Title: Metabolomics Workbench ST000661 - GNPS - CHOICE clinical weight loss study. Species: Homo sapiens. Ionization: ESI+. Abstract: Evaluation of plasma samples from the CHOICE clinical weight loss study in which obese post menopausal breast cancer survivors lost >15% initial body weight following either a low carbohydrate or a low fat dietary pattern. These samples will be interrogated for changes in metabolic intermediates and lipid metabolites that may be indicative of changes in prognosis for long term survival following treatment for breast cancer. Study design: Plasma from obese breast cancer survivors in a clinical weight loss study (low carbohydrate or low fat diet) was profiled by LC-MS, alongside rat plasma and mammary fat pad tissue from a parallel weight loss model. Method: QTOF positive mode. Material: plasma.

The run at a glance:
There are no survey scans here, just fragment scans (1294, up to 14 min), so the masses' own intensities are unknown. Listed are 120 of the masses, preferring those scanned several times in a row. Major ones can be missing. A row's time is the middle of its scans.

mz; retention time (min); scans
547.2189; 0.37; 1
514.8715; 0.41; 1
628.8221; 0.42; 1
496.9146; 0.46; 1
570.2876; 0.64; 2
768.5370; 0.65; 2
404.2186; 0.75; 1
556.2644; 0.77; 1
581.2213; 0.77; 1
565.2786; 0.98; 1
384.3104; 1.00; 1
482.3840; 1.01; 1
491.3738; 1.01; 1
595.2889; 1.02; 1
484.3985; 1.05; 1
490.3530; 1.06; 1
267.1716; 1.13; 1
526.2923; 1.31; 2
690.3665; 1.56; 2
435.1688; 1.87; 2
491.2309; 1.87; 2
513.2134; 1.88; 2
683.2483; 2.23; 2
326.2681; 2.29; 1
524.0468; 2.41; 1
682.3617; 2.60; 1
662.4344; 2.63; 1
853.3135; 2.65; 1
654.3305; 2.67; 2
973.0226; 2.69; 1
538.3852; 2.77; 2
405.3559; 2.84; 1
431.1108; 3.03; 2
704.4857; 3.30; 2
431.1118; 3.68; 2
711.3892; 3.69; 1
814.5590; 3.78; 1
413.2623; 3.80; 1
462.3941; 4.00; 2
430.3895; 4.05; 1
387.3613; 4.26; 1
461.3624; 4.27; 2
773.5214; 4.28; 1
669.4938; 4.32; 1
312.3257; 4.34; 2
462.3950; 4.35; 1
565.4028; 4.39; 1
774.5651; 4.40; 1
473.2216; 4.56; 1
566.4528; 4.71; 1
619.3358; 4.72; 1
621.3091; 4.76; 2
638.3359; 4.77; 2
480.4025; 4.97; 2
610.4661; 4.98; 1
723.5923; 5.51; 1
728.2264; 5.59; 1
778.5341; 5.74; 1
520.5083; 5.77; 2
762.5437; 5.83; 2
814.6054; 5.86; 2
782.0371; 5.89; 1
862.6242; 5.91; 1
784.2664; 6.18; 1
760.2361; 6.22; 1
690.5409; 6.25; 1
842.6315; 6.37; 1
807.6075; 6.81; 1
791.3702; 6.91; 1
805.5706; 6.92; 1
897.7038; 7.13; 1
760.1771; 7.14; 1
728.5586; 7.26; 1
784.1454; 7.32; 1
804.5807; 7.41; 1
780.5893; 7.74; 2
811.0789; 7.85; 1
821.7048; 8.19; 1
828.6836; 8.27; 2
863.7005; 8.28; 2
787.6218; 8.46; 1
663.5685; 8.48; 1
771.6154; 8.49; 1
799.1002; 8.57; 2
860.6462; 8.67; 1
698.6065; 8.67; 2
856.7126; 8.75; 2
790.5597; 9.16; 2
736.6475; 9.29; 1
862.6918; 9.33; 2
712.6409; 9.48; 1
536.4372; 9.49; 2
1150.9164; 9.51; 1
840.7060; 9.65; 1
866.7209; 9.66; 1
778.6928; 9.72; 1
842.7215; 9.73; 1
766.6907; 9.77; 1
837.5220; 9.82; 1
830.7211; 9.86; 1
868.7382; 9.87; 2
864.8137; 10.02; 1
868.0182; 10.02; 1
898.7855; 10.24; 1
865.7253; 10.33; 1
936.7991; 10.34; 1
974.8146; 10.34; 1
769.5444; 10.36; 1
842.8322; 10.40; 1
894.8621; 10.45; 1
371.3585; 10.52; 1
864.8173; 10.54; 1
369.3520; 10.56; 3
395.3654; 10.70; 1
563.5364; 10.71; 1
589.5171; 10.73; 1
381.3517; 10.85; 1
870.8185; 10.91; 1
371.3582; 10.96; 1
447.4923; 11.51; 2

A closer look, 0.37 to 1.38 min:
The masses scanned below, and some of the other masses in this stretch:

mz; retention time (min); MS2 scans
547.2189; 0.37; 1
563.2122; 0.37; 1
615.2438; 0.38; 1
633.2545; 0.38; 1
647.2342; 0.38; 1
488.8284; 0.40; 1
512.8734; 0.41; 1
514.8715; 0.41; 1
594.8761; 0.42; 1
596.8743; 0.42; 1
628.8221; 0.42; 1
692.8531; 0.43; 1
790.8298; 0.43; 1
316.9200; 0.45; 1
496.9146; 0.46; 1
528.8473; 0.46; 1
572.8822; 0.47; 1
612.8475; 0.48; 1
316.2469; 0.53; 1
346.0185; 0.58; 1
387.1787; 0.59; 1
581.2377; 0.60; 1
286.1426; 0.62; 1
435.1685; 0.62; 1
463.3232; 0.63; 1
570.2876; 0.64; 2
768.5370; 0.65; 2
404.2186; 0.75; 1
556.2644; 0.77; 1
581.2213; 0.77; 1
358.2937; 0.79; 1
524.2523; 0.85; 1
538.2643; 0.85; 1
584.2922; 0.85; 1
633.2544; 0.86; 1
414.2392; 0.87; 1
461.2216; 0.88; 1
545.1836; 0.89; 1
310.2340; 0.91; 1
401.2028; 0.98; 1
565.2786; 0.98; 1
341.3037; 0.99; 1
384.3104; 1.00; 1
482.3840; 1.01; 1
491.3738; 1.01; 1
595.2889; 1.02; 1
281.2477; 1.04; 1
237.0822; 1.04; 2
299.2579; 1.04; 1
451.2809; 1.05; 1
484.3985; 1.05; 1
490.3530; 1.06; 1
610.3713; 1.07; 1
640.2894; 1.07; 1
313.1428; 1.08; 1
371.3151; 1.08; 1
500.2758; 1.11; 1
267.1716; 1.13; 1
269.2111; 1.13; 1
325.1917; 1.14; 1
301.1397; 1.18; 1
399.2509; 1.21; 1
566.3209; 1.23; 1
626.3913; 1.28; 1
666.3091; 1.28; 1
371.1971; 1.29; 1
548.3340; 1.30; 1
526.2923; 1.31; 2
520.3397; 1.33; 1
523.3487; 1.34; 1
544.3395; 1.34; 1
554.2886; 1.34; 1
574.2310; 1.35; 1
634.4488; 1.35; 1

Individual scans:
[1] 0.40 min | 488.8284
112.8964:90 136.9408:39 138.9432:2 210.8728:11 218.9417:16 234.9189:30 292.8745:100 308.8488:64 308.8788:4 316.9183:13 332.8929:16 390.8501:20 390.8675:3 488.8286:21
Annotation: Likely inorganic or metal-containing ion. (p = 0.80)

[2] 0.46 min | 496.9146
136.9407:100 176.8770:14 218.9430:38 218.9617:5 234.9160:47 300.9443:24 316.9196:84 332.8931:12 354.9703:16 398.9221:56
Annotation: Likely inorganic or metal-containing ion. (p = 0.65)

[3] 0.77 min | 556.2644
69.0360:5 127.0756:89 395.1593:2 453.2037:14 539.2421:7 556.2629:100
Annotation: Ion C29H38N3O8+, likely [M+NH4]+ of C29H34N2O8; structure open. (p = 0.71). Likely class: Benzene and substituted derivatives.
Peaks:
- 127.0756 C7H11O2+
- 453.2037 C25H29N2O6+ (loss of C4H9NO2)
- 539.2421 C29H35N2O8+ (loss of NH3)
- 556.2629 precursor
Ranked candidates for C29H34N2O8 [M+NH4]+:
- C=C(C)C(=O)OCCCOC(=O)Nc1ccc(Cc2ccc(NC(=O)OCCCOC(=O)C(=C)C)cc2)cc1 (0.20)
- C=C(C)C(=O)OCC(C)OC(=O)Nc1ccc(Cc2ccc(NC(=O)OC(C)COC(=O)C(=C)C)cc2)cc1 (0.16)
- something else (0.64)

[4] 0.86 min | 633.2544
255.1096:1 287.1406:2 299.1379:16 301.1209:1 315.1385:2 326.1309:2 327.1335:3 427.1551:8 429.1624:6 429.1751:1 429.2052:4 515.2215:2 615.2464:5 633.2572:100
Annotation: Ion formula probably C33H37N4O9+. (p = 0.63).
Peaks:
- 255.1096 C10H15N4O4+
- 287.1406 C16H19N2O3+
- 299.1379 C14H21NO6+•
- 315.1385 C22H19O2+
- 327.1335 C18H19N2O4+
- 427.1551 C27H23O5+
- 429.1624 C17H25N4O9+
- 615.2464 C33H35N4O8+ (loss of H2O)
- 633.2572 precursor

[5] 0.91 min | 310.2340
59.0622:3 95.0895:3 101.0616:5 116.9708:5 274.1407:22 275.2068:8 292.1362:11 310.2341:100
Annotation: Ion formula C16H33NNaO3+; adduct and structure open. This ion alone may not settle the call.

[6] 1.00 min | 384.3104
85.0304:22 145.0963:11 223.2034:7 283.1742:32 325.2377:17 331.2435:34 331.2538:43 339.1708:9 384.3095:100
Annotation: Ion formula probably C22H42NO4+.

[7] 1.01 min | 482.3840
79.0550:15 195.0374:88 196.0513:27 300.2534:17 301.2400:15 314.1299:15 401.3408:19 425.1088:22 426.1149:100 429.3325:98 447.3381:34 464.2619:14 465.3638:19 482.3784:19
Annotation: Ion formula C28H52NO5+; adduct and structure open. A better scan would help confirm this.

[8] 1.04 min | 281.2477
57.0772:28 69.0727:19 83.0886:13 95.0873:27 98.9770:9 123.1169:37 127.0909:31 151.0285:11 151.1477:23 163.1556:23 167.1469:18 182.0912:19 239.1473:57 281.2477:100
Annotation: Ion formula probably C18H33O2+.

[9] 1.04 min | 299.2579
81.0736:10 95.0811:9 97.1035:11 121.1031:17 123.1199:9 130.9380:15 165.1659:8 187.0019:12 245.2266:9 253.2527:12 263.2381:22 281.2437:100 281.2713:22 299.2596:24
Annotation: Ion formula C18H35O3+; adduct and structure open. A better scan would help confirm this.

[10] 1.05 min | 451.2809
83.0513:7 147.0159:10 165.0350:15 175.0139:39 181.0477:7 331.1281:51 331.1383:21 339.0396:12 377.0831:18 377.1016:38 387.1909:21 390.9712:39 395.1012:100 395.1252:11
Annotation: Ion formula C22H44O7P+; adduct and structure open. This ion alone may not settle the call. Much of the strong signal is not assigned to this ion.

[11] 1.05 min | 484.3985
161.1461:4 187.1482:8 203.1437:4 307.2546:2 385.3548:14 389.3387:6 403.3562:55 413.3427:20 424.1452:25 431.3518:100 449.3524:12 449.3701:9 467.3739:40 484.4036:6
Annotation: Ion C28H54NO5+, likely [M+NH4]+ of C28H50O5; structure open. (p = 0.87).
Peaks:
- 187.1482 C14H19+
- 203.1437 C14H19O+
- 403.3562 C27H47O2+
- 413.3427 C28H45O2+
- 431.3518 C28H47O3+ (loss of 2 H2O + NH3)
- 467.3739 C28H51O5+ (loss of NH3)
- 484.4036 precursor

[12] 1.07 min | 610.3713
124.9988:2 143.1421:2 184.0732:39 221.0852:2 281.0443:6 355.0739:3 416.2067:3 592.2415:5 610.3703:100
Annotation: Ion C29H57NO10P+, likely [M+H]+ of C29H56NO10P; structure open. (p = 0.87). Likely class: Glycerophospholipids.
Peaks:
- 184.0732 C5H15NO4P+
- 416.2067 C16H35NO9P+ (loss of C13H22O)
- 610.3703 precursor

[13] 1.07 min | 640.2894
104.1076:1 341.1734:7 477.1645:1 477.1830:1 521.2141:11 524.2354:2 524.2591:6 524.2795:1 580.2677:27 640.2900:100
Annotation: Losses from the precursor: C2H4O2 to 580.2677. Candidate ion formulas, none certain: C30H46N3O10S+ 0.09. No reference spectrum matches.

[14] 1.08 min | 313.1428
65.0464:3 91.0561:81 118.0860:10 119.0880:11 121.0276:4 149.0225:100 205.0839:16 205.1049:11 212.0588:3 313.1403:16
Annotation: Ion formula C19H21O4+; adduct and structure open. A better scan would help confirm this.

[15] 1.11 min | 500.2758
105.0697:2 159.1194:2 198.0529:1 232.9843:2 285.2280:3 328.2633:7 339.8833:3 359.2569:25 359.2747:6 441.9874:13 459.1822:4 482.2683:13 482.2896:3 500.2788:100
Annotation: LPE 20:5, C25H42NO7P, [M+H]+; lysophosphatidylethanolamine by its class-specific fragments.
Peaks:
- 105.0697 C8H9+
- 198.0529 C5H13NO5P+
- 232.9843 C7H6O7P+
- 328.2633 C22H34NO+ (loss of C3H9O6P)
- 359.2569 C23H35O3+ (loss of C2H8NO4P)
- 482.2683 C25H41NO6P+ (loss of H2O)
- 500.2788 precursor

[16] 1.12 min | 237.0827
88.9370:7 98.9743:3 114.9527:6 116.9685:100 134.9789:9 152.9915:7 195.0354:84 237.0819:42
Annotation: Likely inorganic or metal-containing ion. (p = 0.93)

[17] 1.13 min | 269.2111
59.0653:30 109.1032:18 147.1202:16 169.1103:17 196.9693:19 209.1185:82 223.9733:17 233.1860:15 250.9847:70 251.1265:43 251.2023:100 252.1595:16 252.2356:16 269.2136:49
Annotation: Ion formula C16H29O3+; adduct and structure open.

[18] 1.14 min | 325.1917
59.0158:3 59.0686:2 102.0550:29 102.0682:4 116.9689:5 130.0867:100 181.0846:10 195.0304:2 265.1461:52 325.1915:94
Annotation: Candidate ion formulas, none certain: C20H25N2O2+ 0.54. Assuming C20H25N2O2+: fragment formulas: 130.0867 C6H12NO2+, 102.0550 C4H8NO2+. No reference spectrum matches.

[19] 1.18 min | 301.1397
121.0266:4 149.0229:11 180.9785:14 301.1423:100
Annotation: Ion formula probably C16H22NaO4+. (p = 0.51).
Peaks:
- 121.0266 C5H6NaO2+ (loss of C11H16O2)
- 149.0229 C8H5O3+ (loss of C8H17NaO)
- 301.1423 precursor

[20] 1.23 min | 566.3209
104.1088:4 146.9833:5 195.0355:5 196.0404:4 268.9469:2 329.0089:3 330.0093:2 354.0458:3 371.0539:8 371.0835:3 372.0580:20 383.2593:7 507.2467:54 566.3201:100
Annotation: Likely the lipid LPC 20:4 (C28H50NO7P, [M+Na]+). This ion alone may not settle the call. (p = 0.89).
Peaks:
- 383.2593 C25H35O3+
- 507.2467 C25H41NaO7P+ (loss of C3H9N)
- 566.3201 precursor

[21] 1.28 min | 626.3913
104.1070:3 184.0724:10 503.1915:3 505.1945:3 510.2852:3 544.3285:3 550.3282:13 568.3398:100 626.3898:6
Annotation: No formula scored well. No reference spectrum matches.

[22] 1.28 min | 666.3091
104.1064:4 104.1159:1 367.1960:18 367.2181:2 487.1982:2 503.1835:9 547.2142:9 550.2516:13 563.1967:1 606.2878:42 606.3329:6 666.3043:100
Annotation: Losses from the precursor: C2H4O2 to 606.2878. Small ions: 104.1064 C5H14NO+. No formula scored well. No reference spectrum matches.

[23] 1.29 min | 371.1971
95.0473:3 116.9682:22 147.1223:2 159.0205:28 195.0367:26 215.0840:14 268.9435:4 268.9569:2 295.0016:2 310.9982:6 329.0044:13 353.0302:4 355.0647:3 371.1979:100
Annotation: No formula scored well. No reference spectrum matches.

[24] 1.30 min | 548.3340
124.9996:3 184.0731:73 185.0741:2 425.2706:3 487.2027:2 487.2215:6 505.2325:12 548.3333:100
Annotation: Ion formula probably C27H51NO8P+. (p = 0.82).
Peaks:
- 184.0731 C5H15NO4P+
- 548.3333 precursor

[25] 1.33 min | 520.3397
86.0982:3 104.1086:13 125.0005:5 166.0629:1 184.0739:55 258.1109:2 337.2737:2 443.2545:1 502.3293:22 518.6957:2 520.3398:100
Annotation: LPC 18:2, C26H50NO7P, [M+H]+; lysophosphatidylcholine by its class-specific fragments. Double-bond position and branching are not determined.
Peaks:
- 125.0005 C2H6O4P+
- 184.0739 C5H15NO4P+
- 337.2737 C21H37O3+ (loss of C5H14NO4P)
- 502.3293 C26H49NO6P+ (loss of H2O)
- 520.3398 precursor

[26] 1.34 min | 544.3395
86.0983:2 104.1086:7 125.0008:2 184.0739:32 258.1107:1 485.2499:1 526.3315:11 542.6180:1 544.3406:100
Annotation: lysophosphatidylcholine; LPC 20:4; C28H50NO7P; [M+H]+.
Peaks:
- 125.0008 C2H6O4P+
- 184.0739 C5H15NO4P+
- 526.3315 C28H49NO6P+ (loss of H2O)
- 544.3406 precursor

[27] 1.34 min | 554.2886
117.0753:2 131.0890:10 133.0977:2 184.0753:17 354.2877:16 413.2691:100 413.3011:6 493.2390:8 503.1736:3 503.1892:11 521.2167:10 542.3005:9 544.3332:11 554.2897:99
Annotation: Losses from the precursor: C2H8NO4P to 413.2691. Candidate ion formulas, none certain: C27H44N3O7S+ 0.15. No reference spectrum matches.

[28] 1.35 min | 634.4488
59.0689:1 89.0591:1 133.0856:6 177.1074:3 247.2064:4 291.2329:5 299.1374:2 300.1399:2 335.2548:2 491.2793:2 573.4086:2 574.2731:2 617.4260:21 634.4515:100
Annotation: [M+NH4]+ of C33H60O10, probably Nonoxynol-9, CCCCCCCCCc1ccc(OCCOCCOCCOCCOCCOCCOCCOCCOCCO)cc1. (p = 0.83).
Peaks:
- 89.0591 C4H9O2+ (piece *CCOCCO)
- 133.0856 C6H13O3+ (piece *CCOCCOCCO)
- 247.2064 C17H27O+ (piece *CCOc1ccc(CCCCCCCCC)cc1)
- 291.2329 C19H31O2+ (piece *CCOCCOc1ccc(CCCCCCCCC)cc1)
- 299.1374 C14H21NO6+•
- 617.4260 C33H61O10+ (loss of NH3)
- 634.4515 precursor
Ranked candidates for C33H60O10 [M+NH4]+:
- Nonoxynol-9, CCCCCCCCCc1ccc(OCCOCCOCCOCCOCCOCCOCCOCCOCCO)cc1 (0.83)
- CCC(C)CC(C)(CC)c1ccc(OCCOCCOCCOCCOCCOCCOCCOCCOCCO)cc1 (0.04)
- something else (0.13)

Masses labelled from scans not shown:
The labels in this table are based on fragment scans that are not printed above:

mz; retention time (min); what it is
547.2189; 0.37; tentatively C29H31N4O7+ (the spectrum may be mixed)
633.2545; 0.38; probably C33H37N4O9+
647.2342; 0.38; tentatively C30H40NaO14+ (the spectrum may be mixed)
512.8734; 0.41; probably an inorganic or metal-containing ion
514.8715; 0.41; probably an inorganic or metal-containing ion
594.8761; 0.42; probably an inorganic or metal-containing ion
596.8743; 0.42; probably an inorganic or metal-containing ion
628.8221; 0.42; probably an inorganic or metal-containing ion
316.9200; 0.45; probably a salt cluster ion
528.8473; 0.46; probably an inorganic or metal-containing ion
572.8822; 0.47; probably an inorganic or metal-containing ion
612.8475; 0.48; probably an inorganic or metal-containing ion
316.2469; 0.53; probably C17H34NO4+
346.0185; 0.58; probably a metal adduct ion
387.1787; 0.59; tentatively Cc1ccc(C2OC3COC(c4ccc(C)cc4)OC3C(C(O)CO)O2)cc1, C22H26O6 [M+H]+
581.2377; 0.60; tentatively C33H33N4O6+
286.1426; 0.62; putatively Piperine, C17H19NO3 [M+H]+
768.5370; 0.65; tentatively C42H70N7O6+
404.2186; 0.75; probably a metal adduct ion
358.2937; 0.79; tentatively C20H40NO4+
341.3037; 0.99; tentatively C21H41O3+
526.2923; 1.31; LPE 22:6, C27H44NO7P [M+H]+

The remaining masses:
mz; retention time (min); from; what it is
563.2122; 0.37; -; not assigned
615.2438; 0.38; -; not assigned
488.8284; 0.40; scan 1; probably an inorganic or metal-containing ion
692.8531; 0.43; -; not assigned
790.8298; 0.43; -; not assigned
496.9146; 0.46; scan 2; probably an inorganic or metal-containing ion
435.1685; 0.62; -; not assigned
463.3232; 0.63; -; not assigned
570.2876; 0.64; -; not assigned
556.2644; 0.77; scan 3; probably C29H34N2O8 [M+NH4]+
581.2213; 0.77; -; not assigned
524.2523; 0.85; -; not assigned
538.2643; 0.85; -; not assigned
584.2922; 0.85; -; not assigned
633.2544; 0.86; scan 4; tentatively C33H37N4O9+
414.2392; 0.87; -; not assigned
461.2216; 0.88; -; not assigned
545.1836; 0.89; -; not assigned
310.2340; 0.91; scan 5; probably C16H33NNaO3+
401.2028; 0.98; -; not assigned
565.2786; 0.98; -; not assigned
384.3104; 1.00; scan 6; tentatively C22H42NO4+
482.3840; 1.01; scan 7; probably C28H52NO5+
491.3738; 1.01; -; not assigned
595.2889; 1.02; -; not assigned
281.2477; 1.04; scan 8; tentatively C18H33O2+
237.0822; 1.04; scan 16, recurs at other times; probably an inorganic or metal-containing ion (perhaps background, or a peak's tail)
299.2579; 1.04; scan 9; probably C18H35O3+
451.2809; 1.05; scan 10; probably C22H44O7P+ (the spectrum may be mixed)
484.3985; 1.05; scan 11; probably C28H50O5 [M+NH4]+
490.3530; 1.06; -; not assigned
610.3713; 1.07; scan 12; probably C29H56NO10P [M+H]+
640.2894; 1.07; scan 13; not assigned
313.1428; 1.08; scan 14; probably C19H21O4+
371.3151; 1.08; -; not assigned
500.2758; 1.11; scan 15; LPE 20:5, C25H42NO7P [M+H]+
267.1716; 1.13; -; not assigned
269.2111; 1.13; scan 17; probably C16H29O3+
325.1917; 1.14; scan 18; not assigned
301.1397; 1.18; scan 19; tentatively C16H22NaO4+
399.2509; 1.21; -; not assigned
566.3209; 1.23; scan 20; likely LPC 20:4, C28H50NO7P [M+Na]+
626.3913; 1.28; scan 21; not assigned
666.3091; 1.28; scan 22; not assigned
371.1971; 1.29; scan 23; not assigned
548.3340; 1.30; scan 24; tentatively C27H51NO8P+
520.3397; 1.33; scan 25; LPC 18:2, C26H50NO7P [M+H]+
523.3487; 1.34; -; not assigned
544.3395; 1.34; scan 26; LPC 20:4, C28H50NO7P [M+H]+
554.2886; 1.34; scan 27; not assigned
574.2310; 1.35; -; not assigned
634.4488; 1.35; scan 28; likely Nonoxynol-9, C33H60O10 [M+NH4]+, usually a lab contaminant